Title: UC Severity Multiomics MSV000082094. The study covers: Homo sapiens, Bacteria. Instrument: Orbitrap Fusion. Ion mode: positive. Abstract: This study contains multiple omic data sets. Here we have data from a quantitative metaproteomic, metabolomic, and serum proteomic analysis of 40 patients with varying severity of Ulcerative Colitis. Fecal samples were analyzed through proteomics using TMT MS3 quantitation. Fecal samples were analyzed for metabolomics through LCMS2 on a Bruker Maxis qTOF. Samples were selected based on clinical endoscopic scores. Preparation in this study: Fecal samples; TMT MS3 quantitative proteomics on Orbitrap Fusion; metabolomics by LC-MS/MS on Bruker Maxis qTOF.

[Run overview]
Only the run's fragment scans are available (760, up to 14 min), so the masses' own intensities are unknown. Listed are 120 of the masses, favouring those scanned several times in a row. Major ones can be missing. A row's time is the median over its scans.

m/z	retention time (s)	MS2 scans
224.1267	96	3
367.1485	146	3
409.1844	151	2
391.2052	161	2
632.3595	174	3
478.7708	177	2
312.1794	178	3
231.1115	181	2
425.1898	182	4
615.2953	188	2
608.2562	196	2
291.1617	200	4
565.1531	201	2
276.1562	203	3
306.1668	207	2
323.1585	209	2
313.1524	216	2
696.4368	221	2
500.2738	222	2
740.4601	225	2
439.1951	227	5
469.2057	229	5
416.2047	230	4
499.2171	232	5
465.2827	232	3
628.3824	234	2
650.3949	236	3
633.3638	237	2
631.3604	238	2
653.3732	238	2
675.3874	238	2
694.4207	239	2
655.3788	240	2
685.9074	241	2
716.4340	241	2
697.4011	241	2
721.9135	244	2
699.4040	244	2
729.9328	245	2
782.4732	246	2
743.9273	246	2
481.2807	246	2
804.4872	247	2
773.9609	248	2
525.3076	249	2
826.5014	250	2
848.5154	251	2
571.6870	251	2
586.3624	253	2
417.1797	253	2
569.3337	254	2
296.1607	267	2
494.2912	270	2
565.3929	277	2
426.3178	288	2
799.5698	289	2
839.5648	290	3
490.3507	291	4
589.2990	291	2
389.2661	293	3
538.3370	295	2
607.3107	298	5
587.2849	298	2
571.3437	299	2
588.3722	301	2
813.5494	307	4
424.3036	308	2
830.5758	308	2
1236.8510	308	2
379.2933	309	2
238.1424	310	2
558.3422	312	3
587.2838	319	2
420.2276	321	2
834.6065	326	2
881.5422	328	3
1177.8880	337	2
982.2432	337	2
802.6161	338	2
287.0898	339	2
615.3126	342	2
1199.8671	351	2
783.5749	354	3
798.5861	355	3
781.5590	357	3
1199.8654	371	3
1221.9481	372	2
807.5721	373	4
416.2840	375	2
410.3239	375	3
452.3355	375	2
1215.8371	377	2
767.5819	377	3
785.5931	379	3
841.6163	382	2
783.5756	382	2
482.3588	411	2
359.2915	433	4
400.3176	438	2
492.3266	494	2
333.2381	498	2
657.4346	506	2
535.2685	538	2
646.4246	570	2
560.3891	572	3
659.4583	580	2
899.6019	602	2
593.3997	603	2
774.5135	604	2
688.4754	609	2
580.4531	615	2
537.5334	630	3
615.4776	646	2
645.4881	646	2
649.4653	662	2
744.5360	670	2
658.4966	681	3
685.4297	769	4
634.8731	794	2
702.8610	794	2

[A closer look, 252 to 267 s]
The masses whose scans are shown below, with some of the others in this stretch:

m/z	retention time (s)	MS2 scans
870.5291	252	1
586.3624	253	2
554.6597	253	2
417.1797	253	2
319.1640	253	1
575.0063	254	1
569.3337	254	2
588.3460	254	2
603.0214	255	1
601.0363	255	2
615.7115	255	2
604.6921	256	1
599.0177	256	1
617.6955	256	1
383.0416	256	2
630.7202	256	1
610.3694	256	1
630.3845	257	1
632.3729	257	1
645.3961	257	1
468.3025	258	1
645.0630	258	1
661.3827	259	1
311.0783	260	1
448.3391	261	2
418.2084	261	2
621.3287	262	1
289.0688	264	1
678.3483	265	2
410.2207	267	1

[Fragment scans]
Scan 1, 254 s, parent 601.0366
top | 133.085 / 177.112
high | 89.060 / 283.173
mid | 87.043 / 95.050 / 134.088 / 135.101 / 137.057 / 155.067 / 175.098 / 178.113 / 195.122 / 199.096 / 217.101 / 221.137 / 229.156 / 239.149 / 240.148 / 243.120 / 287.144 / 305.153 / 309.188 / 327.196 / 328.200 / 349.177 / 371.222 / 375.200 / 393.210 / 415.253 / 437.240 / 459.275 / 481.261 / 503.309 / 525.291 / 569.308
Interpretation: Small ions: 135.101 C6H15O3+, 95.050 C6H7O+, 89.060 C4H9O2+, 87.043 C4H7O2+.

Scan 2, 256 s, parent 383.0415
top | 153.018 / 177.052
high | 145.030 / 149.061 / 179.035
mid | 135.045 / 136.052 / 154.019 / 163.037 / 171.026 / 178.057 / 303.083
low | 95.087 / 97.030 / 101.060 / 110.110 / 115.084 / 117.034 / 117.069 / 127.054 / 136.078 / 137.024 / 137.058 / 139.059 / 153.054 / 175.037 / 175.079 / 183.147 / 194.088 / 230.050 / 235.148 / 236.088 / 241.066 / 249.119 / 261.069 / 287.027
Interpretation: C16H15O9S+; most likely C16H14O9S as [M+H]+. No structure assigned. Confidence 0.95.
Structure candidates for C16H14O9S [M+H]+, most likely first: 0.09 Hesperetin 7-sulfate, COc1ccc(C2CC(=O)c3c(O)cc(OS(=O)(=O)O)cc3O2)cc1O | 0.04 COc1cc(C2CC(=O)c3c(O)cc(OS(=O)(=O)O)cc3O2)ccc1O | 0.87 none of these
Fragment ions: 145.030 = C6H9O2S+ | 153.018 = C7H5O4+ | 163.037 = C9H7O3+ | 171.026 = C11H7S+ | 177.052 = C10H9O3+ | 303.083 = C16H15O6+ (SO3 lost)

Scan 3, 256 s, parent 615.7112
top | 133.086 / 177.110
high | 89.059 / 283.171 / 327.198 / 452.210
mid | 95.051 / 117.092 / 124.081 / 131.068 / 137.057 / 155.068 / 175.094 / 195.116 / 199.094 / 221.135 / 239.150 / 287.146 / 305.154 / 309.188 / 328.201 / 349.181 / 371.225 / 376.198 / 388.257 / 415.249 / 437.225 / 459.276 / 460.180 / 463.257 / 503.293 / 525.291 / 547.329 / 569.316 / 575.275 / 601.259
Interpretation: Small ions: 89.059 C4H9O2+.

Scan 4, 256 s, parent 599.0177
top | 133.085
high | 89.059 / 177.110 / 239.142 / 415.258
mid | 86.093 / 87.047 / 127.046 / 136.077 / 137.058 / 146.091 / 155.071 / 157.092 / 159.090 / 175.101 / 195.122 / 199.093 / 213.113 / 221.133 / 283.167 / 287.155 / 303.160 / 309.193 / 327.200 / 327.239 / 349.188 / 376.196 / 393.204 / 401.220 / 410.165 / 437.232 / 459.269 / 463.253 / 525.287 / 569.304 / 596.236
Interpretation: Small ions: 146.091 C5H12N3O2+, 89.059 C4H9O2+.

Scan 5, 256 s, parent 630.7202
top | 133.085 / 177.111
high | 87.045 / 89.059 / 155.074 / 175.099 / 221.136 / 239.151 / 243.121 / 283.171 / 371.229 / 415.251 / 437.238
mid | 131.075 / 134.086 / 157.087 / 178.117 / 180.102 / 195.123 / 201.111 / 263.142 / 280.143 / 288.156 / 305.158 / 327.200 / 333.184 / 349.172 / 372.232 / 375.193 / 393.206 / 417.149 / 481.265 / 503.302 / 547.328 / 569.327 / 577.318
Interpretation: Small ions: 89.059 C4H9O2+, 87.045 C4H7O2+.

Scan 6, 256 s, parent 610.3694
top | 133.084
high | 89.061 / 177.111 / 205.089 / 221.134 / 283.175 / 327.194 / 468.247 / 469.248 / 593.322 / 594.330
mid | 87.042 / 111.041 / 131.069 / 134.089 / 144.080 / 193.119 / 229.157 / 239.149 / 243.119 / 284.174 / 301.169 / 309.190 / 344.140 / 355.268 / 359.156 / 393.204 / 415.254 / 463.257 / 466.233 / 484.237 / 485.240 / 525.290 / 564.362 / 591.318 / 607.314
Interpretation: Small ions: 144.080 C10H10N+, 89.061 C4H9O2+. Ranked ion formulas (unconfirmed): C31H52N3O9+, score 0.09.

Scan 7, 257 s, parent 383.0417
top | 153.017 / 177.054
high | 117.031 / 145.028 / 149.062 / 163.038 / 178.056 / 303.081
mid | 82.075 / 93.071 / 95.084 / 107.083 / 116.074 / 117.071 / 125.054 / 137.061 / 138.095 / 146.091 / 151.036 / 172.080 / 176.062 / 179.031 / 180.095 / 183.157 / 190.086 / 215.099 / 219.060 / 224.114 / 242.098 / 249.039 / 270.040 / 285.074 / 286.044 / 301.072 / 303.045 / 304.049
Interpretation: Small ions: 146.091 C5H12N3O2+, 93.071 C7H9+.

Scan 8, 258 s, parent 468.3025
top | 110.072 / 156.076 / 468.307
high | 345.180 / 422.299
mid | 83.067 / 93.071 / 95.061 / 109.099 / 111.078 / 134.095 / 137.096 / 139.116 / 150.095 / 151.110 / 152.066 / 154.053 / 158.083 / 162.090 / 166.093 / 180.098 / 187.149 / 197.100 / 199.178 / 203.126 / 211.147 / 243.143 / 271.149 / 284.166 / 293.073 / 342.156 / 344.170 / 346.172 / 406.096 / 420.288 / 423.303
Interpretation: C24H42N3O6+; most likely C24H41N3O6 as [M+H]+. No structure assigned. This scan alone may not settle the call. Confidence 0.82.
Fragment ions: 93.071 = C7H9+ | 95.061 = C5H7N2+ | 134.095 = C9H12N+ | 137.096 = C9H13O+ | 151.110 = C10H15O+ | 152.066 = C3H10N3O4+ | 156.076 = C6H10N3O2+ | 162.090 = C10H12NO+ | 180.098 = C5H14N3O4+ | 197.100 = C7H17O6+ | 203.126 = C10H19O4+ | 211.147 = C16H19+ | 422.299 = C23H40N3O4+ (CH2O2 lost) | 468.307 = C24H42N3O6+ precursor

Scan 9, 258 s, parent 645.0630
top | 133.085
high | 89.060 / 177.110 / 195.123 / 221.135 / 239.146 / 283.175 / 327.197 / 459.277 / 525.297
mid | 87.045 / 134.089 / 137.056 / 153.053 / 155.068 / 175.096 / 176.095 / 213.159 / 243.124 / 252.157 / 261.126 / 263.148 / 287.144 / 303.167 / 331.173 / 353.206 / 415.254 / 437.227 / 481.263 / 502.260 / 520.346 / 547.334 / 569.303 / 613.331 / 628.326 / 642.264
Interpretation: Small ions: 89.060 C4H9O2+, 87.045 C4H7O2+.

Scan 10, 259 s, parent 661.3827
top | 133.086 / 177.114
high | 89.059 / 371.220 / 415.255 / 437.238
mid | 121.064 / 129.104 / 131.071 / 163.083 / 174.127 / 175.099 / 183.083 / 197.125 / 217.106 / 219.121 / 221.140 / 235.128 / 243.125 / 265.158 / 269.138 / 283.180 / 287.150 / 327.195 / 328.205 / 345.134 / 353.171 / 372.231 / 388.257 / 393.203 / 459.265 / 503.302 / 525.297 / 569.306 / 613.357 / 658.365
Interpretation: Small ions: 174.127 C12H16N+, 89.059 C4H9O2+.

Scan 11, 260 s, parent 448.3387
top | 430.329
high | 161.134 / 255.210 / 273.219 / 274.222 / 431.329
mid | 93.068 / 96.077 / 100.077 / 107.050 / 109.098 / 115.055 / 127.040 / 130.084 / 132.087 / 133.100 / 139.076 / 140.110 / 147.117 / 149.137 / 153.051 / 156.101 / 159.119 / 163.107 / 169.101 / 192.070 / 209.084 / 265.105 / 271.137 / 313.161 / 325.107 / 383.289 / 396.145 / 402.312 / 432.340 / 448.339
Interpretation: The ion is C27H46NO4+. Confidence 1.00. Likely class: Steroids and steroid derivatives.
Fragment ions: 93.068 = C7H9+ | 107.050 = C7H7O+ | 115.055 = C9H7+ | 133.100 = C10H13+ | 139.076 = C8H11O2+ | 147.117 = C11H15+ | 156.101 = C8H14NO2+ | 169.101 = C13H13+ | 255.210 = C19H27+ | 273.219 = C19H29O+ | 383.289 = C26H39O2+ | 430.329 = C27H44NO3+ (H2O lost) | 448.339 = C27H46NO4+ precursor

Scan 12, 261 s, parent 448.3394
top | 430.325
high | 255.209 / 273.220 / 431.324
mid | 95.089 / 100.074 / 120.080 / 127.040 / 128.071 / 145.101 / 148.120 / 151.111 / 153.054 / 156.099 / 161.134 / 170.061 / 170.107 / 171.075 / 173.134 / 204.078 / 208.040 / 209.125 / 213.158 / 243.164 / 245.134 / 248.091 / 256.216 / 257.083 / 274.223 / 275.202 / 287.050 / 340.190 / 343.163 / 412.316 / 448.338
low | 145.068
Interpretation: The ion is C27H46NO4+. This scan alone may not settle the call.

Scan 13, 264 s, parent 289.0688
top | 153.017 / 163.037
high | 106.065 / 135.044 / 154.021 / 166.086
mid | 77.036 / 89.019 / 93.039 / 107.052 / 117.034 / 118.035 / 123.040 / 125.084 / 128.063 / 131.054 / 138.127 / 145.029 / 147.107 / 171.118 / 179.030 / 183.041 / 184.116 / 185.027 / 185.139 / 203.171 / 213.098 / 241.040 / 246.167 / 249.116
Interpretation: C15H13O6+; most likely C15H12O6 as [M+H]+. No structure assigned. Confidence 0.91. Likely class: Flavonoids.
Structure candidates for C15H12O6 [M+H]+, most likely first: 0.11 Eriodictyol, O=C1CC(c2ccc(O)c(O)c2)Oc2cc(O)cc(O)c21 | 0.11 Okanin, O=C(C=Cc1ccc(O)c(O)c1)c1ccc(O)c(O)c1O | 0.04 O=C1CC(c2ccc(O)c(O)c2)Oc2ccc(O)c(O)c21 | 0.03 steppogenin, O=C1CC(c2ccc(O)cc2O)Oc2cc(O)cc(O)c21 | 0.71 none of these
Fragment ions: 117.034 = C8H5O+ | 135.044 = C8H7O2+ | 153.017 = C7H5O4+ | 163.037 = C9H7O3+

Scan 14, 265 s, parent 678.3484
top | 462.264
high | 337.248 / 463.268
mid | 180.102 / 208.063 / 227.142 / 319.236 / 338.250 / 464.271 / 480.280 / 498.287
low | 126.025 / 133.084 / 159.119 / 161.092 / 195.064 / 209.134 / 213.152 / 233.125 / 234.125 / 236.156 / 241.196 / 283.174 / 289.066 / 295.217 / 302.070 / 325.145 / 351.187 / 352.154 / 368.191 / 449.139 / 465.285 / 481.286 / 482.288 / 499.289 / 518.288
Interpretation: C32H56NO12S+; most likely C32H55NO12S as [M+H]+. No structure assigned. Confidence 0.92. Likely class: Steroids and steroid derivatives.
Structure candidates for C32H55NO12S [M+H]+, most likely first: 0.43 CC(CCC(=O)NCCS(=O)(=O)O)C1CCC2C3C(O)CC4CC(OC5OC(CO)C(O)C(O)C5O)CCC4(C)C3CC(O)C12C | 0.57 none of these
Fragment ions: 180.102 = C10H14NO2+ | 208.063 = C7H14NO4S+ | 227.142 = C16H19O+ | 337.248 = C24H33O+ | 462.264 = C22H40NO9+ | 480.280 = C22H42NO10+

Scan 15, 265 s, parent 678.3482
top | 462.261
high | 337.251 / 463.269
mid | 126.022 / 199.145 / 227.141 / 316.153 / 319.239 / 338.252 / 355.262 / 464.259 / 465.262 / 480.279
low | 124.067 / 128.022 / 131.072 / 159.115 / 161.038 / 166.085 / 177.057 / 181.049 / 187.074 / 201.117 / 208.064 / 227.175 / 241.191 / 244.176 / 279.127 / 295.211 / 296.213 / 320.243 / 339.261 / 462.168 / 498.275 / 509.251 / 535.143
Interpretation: [M+H]+ of C32H55NO12S; a weak lead is CC(CCC(=O)NCCS(=O)(=O)O)C1CCC2C3C(O)CC4CC(OC5OC(CO)C(O)C(O)C5O)CCC4(C)C3CC(O)C12C or something close to it. Confidence 0.52. Likely class: Steroids and steroid derivatives.
Structure candidates for C32H55NO12S [M+H]+, most likely first: 0.43 CC(CCC(=O)NCCS(=O)(=O)O)C1CCC2C3C(O)CC4CC(OC5OC(CO)C(O)C(O)C5O)CCC4(C)C3CC(O)C12C | 0.57 none of these
Fragment ions: 126.022 = C2H8NO3S+ | 199.145 = C15H19+ | 227.141 = C16H19O+ | 316.153 = C18H22NO4+ | 319.239 = C24H31+ | 337.251 = C24H33O+

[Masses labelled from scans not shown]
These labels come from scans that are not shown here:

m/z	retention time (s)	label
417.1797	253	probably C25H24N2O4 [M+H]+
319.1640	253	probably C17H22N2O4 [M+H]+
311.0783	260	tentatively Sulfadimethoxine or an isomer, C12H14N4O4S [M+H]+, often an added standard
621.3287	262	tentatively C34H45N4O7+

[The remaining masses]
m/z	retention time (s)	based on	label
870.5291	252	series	likely an ethoxylated polymer, in a series 44.026 Da apart in neutral mass
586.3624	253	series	likely an ethoxylated polymer, in a series 44.026 Da apart in neutral mass
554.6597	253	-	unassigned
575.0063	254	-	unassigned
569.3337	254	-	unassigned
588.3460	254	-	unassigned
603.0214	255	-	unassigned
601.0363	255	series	likely an ethoxylated polymer, in a series 44.026 Da apart in neutral mass
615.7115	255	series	likely an ethoxylated polymer, in a series 44.026 Da apart in neutral mass
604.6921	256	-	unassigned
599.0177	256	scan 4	unassigned
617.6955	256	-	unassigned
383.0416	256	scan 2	probably C16H14O9S [M+H]+
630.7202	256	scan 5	unassigned
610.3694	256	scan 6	unassigned
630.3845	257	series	likely an ethoxylated polymer, in a series 44.026 Da apart in neutral mass
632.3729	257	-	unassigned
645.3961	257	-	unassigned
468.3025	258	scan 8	probably C24H41N3O6 [M+H]+
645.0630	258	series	likely an ethoxylated polymer, in a series 44.026 Da apart in neutral mass
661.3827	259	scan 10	unassigned
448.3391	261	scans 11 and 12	C27H46NO4+
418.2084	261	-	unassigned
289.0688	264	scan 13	probably C15H12O6 [M+H]+
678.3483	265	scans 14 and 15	tentatively CC(CCC(=O)NCCS(=O)(=O)O)C1CCC2C3C(O)CC4CC(OC5OC(CO)C(O)C(O)C5O)CCC4(C)C3CC(O)C12C or an isomer, C32H55NO12S [M+H]+
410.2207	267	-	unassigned